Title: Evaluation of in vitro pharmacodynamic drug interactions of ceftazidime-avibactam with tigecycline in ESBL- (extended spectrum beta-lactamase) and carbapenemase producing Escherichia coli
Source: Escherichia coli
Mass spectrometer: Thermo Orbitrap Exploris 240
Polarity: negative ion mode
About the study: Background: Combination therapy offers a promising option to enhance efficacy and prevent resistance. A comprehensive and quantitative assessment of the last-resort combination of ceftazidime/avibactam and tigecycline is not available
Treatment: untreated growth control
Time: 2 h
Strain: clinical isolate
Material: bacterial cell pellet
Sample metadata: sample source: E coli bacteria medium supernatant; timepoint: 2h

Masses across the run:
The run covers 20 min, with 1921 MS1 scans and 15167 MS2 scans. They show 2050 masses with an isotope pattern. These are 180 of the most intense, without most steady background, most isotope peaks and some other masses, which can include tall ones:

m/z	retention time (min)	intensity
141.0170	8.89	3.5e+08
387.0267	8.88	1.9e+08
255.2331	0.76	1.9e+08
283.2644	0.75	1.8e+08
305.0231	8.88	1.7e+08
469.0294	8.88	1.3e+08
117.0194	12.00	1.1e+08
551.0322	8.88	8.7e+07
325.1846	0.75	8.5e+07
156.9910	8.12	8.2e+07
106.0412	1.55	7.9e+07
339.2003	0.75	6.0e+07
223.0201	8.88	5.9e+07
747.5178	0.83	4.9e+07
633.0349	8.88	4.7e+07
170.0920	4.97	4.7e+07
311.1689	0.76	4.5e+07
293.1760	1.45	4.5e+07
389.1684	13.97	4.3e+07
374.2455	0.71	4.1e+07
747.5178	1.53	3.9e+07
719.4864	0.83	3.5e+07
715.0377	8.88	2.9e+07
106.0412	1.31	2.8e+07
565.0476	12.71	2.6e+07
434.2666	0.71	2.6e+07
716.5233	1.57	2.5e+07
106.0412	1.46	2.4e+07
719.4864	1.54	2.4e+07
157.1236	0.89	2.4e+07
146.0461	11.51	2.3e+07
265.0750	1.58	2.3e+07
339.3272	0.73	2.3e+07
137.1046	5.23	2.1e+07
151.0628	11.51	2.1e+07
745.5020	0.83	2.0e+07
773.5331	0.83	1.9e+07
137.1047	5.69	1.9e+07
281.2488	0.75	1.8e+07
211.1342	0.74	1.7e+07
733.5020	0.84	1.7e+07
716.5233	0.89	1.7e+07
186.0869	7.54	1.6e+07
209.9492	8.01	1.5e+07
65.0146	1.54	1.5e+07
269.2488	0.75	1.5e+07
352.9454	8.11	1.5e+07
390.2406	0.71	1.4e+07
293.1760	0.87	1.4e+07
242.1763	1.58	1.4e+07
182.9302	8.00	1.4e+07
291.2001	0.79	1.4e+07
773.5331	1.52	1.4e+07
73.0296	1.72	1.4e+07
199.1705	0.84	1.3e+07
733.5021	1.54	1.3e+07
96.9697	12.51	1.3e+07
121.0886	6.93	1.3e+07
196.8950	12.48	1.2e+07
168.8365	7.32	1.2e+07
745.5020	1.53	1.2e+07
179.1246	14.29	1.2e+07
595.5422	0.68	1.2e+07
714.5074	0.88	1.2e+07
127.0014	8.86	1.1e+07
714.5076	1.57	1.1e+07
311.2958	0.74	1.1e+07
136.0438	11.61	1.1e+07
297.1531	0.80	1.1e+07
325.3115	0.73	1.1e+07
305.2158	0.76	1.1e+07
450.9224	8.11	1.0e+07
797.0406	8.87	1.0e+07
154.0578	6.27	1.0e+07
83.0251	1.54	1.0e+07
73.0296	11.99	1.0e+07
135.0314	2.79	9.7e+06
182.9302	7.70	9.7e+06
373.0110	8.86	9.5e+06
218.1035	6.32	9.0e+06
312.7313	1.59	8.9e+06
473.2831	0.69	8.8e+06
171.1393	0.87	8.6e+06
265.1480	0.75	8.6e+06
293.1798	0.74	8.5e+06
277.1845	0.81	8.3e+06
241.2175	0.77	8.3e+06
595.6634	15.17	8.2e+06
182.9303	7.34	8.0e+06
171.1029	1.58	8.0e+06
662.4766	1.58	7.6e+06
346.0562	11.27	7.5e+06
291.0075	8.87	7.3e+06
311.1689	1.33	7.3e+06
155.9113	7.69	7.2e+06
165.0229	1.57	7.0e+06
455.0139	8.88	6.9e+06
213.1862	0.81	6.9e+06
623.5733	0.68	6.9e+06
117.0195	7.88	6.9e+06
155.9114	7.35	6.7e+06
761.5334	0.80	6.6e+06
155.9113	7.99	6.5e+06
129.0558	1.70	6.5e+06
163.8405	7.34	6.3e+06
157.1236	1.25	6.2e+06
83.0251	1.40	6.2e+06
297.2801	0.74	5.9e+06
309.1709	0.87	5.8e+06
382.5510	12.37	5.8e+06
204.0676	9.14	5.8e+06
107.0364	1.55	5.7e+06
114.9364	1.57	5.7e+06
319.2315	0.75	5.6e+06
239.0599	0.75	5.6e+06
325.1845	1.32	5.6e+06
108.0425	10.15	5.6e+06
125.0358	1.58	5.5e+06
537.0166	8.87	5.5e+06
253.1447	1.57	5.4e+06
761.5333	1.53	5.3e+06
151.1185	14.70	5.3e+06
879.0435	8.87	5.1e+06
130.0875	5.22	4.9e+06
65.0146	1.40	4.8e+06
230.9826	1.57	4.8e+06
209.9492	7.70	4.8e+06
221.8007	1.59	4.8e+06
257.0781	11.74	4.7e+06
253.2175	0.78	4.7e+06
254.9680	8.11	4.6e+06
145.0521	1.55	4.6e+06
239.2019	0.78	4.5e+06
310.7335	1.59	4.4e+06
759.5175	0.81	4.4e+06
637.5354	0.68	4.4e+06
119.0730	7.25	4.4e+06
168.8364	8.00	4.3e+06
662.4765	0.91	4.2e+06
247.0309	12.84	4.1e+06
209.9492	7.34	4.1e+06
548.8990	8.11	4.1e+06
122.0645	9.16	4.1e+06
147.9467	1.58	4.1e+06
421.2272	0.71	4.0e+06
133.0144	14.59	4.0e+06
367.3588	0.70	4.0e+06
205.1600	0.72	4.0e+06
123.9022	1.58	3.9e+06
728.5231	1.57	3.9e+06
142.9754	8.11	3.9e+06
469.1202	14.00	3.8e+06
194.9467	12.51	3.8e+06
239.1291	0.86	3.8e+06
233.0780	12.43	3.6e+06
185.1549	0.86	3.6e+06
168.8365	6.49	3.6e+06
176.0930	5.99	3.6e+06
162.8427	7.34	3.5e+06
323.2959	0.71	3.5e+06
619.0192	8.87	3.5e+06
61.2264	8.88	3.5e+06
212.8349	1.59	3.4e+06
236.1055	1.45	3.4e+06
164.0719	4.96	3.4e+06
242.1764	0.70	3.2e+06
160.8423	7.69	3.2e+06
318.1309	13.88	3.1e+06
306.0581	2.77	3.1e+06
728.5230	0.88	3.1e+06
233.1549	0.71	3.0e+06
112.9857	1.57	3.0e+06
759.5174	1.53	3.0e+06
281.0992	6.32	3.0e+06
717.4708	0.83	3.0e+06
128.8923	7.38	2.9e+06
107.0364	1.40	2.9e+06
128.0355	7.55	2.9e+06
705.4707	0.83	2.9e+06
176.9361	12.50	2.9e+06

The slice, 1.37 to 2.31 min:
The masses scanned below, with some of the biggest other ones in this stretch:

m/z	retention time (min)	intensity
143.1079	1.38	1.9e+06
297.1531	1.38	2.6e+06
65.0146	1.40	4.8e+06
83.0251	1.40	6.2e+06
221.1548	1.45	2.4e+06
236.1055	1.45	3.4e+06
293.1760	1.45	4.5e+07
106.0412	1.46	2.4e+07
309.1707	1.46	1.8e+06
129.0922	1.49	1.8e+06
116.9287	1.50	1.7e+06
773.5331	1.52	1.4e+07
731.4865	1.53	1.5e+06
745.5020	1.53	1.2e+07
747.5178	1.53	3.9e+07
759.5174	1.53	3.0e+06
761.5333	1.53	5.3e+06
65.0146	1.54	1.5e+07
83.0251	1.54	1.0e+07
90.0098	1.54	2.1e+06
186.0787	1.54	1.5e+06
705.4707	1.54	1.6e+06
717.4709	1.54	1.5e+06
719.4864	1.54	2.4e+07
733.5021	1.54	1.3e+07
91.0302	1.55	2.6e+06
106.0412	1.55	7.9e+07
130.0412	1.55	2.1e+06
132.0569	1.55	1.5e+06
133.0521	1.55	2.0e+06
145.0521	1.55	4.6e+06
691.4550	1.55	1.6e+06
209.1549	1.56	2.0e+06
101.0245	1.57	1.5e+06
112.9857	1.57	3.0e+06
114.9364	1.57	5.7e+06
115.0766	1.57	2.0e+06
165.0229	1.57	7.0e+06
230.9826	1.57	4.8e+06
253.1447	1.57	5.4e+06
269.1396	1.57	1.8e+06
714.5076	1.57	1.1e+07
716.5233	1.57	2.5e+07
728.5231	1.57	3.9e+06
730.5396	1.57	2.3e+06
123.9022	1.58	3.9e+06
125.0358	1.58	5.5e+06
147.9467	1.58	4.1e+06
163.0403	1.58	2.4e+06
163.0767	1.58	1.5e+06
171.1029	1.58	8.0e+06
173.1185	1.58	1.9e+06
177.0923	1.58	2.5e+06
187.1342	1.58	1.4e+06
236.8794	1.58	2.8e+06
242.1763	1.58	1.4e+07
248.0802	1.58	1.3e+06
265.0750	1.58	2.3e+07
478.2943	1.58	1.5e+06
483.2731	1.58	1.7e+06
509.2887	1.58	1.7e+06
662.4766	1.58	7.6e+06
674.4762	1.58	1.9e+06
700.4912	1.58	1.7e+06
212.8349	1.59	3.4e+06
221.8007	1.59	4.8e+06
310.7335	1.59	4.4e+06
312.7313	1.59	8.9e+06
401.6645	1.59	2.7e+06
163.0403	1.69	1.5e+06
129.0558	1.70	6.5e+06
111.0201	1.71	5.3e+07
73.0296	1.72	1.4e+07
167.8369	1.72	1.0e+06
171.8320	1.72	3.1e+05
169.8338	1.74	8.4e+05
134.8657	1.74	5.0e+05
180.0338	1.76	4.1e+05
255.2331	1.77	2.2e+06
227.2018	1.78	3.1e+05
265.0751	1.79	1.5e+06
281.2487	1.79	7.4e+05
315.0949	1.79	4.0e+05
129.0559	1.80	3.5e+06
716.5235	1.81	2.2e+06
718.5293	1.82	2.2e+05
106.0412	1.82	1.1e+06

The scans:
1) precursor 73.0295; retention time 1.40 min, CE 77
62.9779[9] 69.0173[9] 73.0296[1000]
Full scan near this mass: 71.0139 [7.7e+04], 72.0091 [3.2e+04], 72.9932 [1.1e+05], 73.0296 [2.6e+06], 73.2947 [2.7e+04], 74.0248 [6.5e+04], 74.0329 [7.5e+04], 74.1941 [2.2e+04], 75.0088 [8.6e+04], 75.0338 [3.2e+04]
The ion is C3H5O2-. A better scan would help confirm this.

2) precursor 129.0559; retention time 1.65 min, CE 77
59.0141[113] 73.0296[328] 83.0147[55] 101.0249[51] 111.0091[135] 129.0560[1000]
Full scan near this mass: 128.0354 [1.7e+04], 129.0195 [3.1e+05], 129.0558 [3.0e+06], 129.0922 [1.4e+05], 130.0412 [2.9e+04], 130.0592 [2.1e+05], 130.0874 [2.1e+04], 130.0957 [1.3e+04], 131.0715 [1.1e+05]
Likely formula C6H10O3 ([M-H]-, ion C6H9O3-). Estimated probability 0.75.
Candidates for C6H10O3 [M-H]-, with the chance of each: Propionic anhydride, CCC(=O)OC(=O)CC, p=0.17 | 3-oxopropyl propanoate, CCC(=O)OCCC=O, p=0.04 | other, p=0.79
Peak formulas, by exact mass: m/z 59.0141 C2H3O2- loss of C4H6O | m/z 73.0296 C3H5O2- loss of C3H4O | m/z 83.0147 C4H3O2- loss of C2H6O | m/z 101.0249 C4H5O3- loss of C2H4 | m/z 129.0560 C6H9O3- precursor

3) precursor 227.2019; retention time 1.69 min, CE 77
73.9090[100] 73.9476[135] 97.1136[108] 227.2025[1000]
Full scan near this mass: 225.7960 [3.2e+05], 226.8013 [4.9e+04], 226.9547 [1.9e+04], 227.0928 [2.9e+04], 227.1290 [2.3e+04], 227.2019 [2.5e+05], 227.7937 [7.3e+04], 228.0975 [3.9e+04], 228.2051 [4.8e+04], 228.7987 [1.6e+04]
The ion is C14H27O2-. Possibly formed in the source.

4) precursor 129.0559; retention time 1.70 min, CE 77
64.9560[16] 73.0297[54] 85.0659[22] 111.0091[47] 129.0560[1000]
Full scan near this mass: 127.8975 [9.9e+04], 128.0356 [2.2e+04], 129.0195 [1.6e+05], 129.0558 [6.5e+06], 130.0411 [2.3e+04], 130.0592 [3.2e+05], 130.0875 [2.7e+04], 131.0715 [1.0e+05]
Likely formula C6H10O3 ([M-H]-, ion C6H9O3-). Estimated probability 0.90.
Peak formulas, by exact mass: m/z 73.0297 C3H5O2- loss of C3H4O | m/z 85.0659 C5H9O- loss of CO2 | m/z 129.0560 C6H9O3- precursor

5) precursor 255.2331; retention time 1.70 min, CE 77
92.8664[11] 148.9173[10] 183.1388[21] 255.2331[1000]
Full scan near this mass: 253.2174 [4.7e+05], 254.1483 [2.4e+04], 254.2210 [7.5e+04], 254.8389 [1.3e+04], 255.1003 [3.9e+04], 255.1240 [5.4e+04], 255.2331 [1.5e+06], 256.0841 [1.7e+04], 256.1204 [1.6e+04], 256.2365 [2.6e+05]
The ion is C16H31O2-. Possibly formed in the source.

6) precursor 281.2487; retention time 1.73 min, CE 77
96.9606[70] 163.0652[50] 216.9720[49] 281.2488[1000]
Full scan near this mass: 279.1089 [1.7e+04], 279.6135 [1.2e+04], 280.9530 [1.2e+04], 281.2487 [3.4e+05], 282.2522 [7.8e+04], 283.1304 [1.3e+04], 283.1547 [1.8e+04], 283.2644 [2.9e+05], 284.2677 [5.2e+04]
The ion is C18H33O2-. Possibly formed in the source.

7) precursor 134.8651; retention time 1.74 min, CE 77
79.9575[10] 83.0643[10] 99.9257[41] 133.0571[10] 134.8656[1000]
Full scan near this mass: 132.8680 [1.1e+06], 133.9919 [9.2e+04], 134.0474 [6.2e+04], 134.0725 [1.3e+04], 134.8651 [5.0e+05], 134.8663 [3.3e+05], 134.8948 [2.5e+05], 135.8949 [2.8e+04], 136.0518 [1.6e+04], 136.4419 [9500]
Likely inorganic or metal-containing ion. Estimated probability 0.65. The spectrum may be mixed.

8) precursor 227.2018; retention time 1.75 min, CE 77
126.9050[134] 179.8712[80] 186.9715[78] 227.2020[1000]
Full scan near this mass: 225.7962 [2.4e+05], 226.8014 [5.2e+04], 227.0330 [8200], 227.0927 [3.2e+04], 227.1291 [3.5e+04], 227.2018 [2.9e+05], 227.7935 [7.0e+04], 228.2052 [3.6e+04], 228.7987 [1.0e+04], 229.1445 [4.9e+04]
The ion is C14H27O2-. Possibly formed in the source.

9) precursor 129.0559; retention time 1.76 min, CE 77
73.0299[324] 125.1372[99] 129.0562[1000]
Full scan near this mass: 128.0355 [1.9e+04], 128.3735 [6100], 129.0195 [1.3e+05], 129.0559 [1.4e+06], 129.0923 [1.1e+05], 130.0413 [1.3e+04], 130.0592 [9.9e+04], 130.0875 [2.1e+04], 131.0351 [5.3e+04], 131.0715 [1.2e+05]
Likely formula C6H10O3 ([M-H]-, ion C6H9O3-). A better scan would help confirm this. Estimated probability 0.84.
Peak formulas, by exact mass: m/z 73.0299 C3H5O2- loss of C3H4O | m/z 129.0562 C6H9O3- precursor

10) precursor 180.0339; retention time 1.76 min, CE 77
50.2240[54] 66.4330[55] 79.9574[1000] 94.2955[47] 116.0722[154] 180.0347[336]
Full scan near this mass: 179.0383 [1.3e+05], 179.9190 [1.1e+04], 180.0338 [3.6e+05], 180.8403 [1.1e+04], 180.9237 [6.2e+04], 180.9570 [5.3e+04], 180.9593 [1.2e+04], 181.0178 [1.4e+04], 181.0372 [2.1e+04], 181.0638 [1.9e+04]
Likely formula C5H11NO4S ([M-H]-, ion C5H10NO4S-). Estimated probability 0.99.
Candidates for C5H11NO4S [M-H]-, with the chance of each: CC(C)C(N)C(=O)S(=O)(=O)O (in silico), p=0.14 | diethylamino(oxo)methanesulfonic acid, CCN(CC)C(=O)S(=O)(=O)O, p=0.13 | Acamprosate, CC(=O)NCCCS(=O)(=O)O, p=0.04 | other, p=0.69
Peak formulas, by exact mass: m/z 116.0722 C5H10NO2- loss of O2S | m/z 180.0347 C5H10NO4S- precursor

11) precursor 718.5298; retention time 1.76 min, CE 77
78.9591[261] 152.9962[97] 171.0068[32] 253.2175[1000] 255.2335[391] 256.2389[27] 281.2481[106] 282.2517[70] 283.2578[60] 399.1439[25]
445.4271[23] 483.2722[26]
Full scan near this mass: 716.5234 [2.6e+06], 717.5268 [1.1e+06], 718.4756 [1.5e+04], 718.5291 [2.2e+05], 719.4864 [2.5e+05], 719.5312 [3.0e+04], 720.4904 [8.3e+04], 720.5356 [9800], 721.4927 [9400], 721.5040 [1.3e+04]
Probably PE 34:1, C39H76NO8P, as [M-H]-. What was isolated is the M+2 isotope of that ion. Estimated probability 0.89.

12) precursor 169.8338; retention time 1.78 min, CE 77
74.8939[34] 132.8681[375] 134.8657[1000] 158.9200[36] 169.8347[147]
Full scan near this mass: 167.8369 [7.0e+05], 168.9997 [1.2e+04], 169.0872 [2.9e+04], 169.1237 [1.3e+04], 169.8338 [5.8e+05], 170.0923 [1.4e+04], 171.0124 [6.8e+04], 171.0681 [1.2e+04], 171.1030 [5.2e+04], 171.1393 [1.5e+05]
Likely inorganic or metal-containing ion. Estimated probability 0.65.

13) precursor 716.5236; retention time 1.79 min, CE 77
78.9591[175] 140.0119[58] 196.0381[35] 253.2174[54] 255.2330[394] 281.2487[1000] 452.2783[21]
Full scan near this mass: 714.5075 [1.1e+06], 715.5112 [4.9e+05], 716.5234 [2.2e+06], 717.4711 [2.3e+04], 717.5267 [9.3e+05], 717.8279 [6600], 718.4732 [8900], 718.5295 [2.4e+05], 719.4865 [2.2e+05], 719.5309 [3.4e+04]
PE 16:0_18:1, C39H76NO8P, [M-H]-; phosphatidylethanolamine by its class-specific fragments.
Peak formulas, by exact mass: m/z 78.9591 O3P- | m/z 140.0119 C2H7NO4P- | m/z 253.2174 C16H29O2- | m/z 255.2330 C16H31O2- | m/z 281.2487 C18H33O2-

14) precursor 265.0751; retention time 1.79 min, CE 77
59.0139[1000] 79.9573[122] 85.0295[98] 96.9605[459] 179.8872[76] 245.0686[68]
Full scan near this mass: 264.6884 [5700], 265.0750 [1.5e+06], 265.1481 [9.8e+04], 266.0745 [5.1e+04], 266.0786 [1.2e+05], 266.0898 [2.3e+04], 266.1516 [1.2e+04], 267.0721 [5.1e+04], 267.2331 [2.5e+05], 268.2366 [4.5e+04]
Likely formula C10H18O6S ([M-H]-, ion C10H17O6S-). A better scan would help confirm this. Estimated probability 0.79.
Peak formulas, by exact mass: m/z 59.0139 C2H3O2- | m/z 85.0295 C4H5O2- | m/z 96.9605 HO4S-

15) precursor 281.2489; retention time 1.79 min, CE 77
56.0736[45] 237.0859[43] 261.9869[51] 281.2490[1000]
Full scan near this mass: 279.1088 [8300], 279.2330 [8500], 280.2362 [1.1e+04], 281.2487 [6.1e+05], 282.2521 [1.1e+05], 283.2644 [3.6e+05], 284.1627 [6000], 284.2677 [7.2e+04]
The ion is C18H33O2-. Possibly formed in the source.

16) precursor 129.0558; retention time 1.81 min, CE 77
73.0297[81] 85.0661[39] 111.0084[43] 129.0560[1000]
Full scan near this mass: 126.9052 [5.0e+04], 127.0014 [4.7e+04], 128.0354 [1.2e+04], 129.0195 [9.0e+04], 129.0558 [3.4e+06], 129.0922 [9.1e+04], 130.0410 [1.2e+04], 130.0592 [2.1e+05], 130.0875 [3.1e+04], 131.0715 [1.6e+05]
Likely formula C6H10O3 ([M-H]-, ion C6H9O3-). Estimated probability 0.90.
Peak formulas, by exact mass: m/z 73.0297 C3H5O2- loss of C3H4O | m/z 85.0661 C5H9O- loss of CO2 | m/z 129.0560 C6H9O3- precursor

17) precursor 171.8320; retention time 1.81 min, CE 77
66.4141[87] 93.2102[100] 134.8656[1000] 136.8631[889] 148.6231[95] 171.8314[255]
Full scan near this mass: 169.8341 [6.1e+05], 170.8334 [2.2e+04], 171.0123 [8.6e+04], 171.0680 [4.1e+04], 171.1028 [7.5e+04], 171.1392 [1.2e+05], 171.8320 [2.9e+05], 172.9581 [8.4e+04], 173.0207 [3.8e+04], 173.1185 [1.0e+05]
Likely inorganic or metal-containing ion. A better scan would help confirm this. Estimated probability 0.78.

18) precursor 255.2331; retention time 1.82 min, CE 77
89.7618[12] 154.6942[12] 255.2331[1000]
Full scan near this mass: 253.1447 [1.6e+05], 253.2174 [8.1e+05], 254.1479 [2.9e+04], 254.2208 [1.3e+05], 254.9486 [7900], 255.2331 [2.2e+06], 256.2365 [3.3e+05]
Ion formula probably C16H31O2-. A better scan would help confirm this.

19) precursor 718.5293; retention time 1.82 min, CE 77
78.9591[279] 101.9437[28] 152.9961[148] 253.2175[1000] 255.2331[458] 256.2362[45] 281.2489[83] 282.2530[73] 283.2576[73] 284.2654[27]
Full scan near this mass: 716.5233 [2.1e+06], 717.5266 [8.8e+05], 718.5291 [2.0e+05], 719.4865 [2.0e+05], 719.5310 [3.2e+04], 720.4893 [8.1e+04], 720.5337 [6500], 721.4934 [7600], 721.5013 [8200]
A weak lead: PE 34:1, C39H76NO8P, [M-H]-. What was isolated is the M+2 isotope of that ion. Estimated probability 0.54.

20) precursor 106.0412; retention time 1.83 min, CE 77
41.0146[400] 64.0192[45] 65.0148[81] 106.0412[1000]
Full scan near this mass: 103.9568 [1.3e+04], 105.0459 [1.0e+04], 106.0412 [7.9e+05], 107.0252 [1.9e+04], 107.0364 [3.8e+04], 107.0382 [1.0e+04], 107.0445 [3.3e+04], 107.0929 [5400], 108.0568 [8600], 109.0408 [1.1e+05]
Likely formula C5H5N3 ([M-H]-, ion C5H4N3-). Estimated probability 0.90.
Candidates for C5H5N3 [M-H]-, with the chance of each: 5-ethynyl-1H-imidazol-2-amine, C#Cc1cnc(N)[nH]1, p=0.11 | CC(CC#N)=NC#N (in silico), p=0.04 | other, p=0.85
Peak formulas, by exact mass: m/z 64.0192 C4H2N- loss of CH2N2 | m/z 65.0148 C3HN2- loss of C2H3N | m/z 106.0412 C5H4N3- precursor

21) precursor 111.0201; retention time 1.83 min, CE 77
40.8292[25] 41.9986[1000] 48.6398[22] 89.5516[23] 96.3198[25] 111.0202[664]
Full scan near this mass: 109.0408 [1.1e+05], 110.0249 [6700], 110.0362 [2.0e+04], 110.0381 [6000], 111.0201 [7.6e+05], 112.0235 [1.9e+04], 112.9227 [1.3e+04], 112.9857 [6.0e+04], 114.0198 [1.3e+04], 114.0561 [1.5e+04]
The ion is C4H3N2O2-. A better scan would help confirm this. Estimated probability 0.98.
Peak formulas, by exact mass: m/z 41.9986 CNO- loss of C3H3NO | m/z 111.0202 C4H3N2O2- precursor

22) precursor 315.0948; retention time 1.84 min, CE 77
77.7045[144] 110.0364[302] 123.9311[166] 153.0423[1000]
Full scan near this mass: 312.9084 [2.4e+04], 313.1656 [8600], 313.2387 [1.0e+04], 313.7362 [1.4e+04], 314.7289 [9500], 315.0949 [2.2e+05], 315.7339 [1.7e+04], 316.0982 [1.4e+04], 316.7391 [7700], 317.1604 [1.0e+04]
Ion formula probably C11H15N4O7-. Estimated probability 0.89.
Peak formulas, by exact mass: m/z 110.0364 C4H4N3O- | m/z 153.0423 C5H5N4O2-

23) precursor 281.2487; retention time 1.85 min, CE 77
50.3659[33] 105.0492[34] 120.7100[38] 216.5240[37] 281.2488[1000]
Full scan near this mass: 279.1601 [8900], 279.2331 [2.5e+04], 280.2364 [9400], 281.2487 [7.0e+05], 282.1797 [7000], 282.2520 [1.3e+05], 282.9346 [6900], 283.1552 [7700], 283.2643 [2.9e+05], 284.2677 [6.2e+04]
The ion is C18H33O2-. A better scan would help confirm this.

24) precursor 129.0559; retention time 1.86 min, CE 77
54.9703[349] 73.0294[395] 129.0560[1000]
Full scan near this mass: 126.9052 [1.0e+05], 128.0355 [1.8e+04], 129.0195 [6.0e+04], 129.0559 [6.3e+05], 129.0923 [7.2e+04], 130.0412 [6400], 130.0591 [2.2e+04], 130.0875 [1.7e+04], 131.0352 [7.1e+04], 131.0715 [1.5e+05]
Likely formula C6H10O3 ([M-H]-, ion C6H9O3-). A better scan would help confirm this. Estimated probability 0.84.
Peak formulas, by exact mass: m/z 73.0294 C3H5O2- loss of C3H4O | m/z 129.0560 C6H9O3- precursor

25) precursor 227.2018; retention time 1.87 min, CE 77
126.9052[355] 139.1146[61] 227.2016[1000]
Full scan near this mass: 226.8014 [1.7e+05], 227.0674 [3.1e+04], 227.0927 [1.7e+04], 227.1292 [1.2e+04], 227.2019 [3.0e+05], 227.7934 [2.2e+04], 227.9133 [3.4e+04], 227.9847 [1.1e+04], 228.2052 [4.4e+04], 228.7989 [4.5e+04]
The ion is C14H27O2-. A better scan would help confirm this.

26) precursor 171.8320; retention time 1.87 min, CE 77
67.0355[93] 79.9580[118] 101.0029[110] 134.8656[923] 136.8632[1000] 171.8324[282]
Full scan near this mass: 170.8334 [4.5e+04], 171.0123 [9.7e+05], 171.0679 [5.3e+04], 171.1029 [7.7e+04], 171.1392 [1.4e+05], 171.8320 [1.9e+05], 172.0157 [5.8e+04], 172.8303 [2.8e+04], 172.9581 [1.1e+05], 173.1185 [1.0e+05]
Likely inorganic or metal-containing ion. A better scan would help confirm this. Estimated probability 0.78.

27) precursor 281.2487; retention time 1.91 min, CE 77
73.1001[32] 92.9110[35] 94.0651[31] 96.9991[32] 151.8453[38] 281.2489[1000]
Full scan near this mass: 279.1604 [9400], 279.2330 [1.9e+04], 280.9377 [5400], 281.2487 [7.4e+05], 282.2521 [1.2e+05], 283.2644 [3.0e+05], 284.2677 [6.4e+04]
The ion is C18H33O2-. Possibly formed in the source.

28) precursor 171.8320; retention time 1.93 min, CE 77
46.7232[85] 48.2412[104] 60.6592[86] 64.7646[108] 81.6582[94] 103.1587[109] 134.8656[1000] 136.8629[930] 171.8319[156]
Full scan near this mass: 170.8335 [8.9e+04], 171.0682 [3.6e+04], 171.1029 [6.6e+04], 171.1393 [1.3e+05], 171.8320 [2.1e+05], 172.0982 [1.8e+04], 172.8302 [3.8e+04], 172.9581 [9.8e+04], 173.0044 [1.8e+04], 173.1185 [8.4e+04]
Likely inorganic or metal-containing ion. A better scan would help confirm this. Estimated probability 0.78.

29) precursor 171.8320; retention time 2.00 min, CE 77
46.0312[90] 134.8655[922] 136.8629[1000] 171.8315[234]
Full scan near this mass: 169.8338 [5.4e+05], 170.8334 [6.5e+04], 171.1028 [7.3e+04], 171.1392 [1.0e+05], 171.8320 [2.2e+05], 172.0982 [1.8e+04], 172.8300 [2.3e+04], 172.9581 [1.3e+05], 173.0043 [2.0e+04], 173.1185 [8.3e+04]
Likely inorganic or metal-containing ion. A better scan would help confirm this. Estimated probability 0.78.

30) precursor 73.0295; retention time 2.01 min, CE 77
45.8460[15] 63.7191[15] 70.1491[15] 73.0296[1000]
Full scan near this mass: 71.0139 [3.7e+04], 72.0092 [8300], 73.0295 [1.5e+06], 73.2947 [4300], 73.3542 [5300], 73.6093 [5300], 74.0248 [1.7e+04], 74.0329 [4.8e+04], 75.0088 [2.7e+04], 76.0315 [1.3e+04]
The ion is C3H5O2-. A better scan would help confirm this.

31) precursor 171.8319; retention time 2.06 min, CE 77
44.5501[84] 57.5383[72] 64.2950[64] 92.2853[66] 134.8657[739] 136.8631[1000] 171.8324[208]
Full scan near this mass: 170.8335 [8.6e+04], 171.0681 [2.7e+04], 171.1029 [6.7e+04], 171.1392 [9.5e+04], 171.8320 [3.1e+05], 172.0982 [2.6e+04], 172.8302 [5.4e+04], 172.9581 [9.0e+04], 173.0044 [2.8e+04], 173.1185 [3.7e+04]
Likely inorganic or metal-containing ion. A better scan would help confirm this. Estimated probability 0.78.

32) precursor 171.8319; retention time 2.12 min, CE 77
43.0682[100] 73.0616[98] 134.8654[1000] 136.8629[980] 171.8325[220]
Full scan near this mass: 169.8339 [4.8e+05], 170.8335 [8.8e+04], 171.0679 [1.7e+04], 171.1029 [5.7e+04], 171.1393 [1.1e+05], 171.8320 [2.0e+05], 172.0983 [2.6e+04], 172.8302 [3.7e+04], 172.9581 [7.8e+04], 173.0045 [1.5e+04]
Likely inorganic or metal-containing ion. Estimated probability 0.65.

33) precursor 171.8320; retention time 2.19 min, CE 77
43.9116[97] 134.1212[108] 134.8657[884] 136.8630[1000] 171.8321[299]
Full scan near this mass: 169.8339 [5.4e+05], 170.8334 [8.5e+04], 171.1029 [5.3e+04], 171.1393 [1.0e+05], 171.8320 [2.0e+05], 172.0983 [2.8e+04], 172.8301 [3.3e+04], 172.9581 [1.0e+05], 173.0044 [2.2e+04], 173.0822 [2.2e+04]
Likely inorganic or metal-containing ion. A better scan would help confirm this. Estimated probability 0.78.

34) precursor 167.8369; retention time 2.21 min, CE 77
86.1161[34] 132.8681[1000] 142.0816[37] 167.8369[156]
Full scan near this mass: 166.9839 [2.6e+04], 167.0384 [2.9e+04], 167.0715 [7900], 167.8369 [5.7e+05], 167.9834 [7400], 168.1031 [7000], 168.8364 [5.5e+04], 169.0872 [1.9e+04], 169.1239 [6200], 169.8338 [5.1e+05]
Likely inorganic or metal-containing ion. A better scan would help confirm this. Estimated probability 0.78.

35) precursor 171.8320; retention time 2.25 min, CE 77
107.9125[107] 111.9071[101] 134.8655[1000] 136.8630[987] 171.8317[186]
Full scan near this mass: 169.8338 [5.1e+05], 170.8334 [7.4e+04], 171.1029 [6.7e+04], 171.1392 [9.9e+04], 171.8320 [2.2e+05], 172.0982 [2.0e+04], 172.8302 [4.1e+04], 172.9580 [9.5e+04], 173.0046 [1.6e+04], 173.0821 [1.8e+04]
Likely inorganic or metal-containing ion. A better scan would help confirm this. Estimated probability 0.78.

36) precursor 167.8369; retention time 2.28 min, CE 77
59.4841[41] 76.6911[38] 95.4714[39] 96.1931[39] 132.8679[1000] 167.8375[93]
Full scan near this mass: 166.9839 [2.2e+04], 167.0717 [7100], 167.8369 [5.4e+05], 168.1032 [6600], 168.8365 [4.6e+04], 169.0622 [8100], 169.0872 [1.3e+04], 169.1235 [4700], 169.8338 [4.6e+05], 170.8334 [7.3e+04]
Likely inorganic or metal-containing ion. A better scan would help confirm this. Estimated probability 0.78.

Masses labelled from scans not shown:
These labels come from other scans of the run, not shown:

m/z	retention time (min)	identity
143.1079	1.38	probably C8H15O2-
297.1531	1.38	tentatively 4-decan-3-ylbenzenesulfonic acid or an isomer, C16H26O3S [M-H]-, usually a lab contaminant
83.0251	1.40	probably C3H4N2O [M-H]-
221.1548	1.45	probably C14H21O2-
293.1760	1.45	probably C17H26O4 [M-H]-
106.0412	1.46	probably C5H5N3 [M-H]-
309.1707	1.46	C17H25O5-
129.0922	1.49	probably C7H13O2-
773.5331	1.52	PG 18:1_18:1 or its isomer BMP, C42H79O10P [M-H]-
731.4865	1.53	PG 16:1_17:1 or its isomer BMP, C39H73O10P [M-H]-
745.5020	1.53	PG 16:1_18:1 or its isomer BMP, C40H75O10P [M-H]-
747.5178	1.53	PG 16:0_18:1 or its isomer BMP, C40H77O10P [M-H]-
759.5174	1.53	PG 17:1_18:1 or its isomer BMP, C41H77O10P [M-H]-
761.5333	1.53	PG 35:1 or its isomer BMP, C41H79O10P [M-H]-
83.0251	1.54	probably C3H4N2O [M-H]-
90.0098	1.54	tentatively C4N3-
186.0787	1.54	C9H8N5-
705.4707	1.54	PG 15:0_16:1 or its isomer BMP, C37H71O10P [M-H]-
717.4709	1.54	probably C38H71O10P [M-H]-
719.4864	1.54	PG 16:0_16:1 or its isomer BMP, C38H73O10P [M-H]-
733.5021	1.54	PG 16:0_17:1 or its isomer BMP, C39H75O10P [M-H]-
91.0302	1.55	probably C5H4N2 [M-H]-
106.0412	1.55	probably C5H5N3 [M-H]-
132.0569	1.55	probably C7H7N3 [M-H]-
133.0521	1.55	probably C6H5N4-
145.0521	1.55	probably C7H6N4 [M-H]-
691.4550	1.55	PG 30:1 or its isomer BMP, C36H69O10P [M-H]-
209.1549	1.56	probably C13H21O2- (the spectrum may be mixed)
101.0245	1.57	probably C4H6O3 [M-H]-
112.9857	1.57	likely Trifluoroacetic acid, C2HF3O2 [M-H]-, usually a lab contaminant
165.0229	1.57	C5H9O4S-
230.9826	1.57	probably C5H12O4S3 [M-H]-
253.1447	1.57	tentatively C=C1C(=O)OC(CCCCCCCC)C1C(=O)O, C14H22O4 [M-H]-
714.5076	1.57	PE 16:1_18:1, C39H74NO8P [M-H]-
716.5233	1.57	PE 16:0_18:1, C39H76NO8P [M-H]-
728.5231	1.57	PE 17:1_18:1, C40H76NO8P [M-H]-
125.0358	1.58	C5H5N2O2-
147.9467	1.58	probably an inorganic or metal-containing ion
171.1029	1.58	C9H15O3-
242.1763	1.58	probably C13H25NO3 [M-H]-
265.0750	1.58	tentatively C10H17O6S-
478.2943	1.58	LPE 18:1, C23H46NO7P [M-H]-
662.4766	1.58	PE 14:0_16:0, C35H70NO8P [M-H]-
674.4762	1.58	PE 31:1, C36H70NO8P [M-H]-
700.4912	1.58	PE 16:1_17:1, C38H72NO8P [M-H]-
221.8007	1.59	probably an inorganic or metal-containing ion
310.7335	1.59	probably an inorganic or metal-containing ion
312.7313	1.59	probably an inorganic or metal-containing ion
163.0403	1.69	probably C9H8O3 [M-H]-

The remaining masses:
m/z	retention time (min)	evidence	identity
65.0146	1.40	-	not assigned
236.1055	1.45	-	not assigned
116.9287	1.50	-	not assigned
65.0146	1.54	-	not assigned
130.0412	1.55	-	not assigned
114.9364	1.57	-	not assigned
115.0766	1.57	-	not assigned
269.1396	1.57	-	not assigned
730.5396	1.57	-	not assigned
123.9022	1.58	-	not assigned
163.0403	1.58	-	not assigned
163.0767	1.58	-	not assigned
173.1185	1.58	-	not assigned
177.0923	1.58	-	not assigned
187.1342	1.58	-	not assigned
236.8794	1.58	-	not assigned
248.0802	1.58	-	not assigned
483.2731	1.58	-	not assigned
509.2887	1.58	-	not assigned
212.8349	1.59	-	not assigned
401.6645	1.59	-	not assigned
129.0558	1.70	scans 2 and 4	probably C6H10O3 [M-H]-
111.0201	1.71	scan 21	probably C4H3N2O2-
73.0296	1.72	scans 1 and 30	probably C3H5O2-
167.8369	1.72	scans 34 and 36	probably an inorganic or metal-containing ion
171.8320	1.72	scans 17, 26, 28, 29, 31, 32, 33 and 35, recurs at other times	probably an inorganic or metal-containing ion (perhaps background, or a peak's tail)
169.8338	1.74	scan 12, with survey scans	probably an isotope peak of 167.8369
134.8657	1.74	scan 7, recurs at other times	probably an inorganic or metal-containing ion (perhaps background, or a peak's tail)
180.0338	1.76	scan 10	probably C5H11NO4S [M-H]-
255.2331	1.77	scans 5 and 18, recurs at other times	probably C16H31O2- (perhaps background, or a peak's tail)
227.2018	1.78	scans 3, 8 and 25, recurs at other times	probably C14H27O2- (perhaps background, or a peak's tail)
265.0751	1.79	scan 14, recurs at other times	probably C10H18O6S [M-H]- (perhaps background, or a peak's tail)
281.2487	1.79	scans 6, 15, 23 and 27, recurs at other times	probably C18H33O2- (perhaps background, or a peak's tail)
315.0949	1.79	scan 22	tentatively C11H15N4O7-
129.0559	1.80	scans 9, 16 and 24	probably C6H10O3 [M-H]-
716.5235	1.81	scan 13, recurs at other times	PE 16:0_18:1, C39H76NO8P [M-H]- (perhaps background, or a peak's tail)
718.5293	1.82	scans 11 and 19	perhaps an isotope peak of C39H75NO8P-
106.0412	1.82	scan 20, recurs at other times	probably C5H5N3 [M-H]- (perhaps background, or a peak's tail)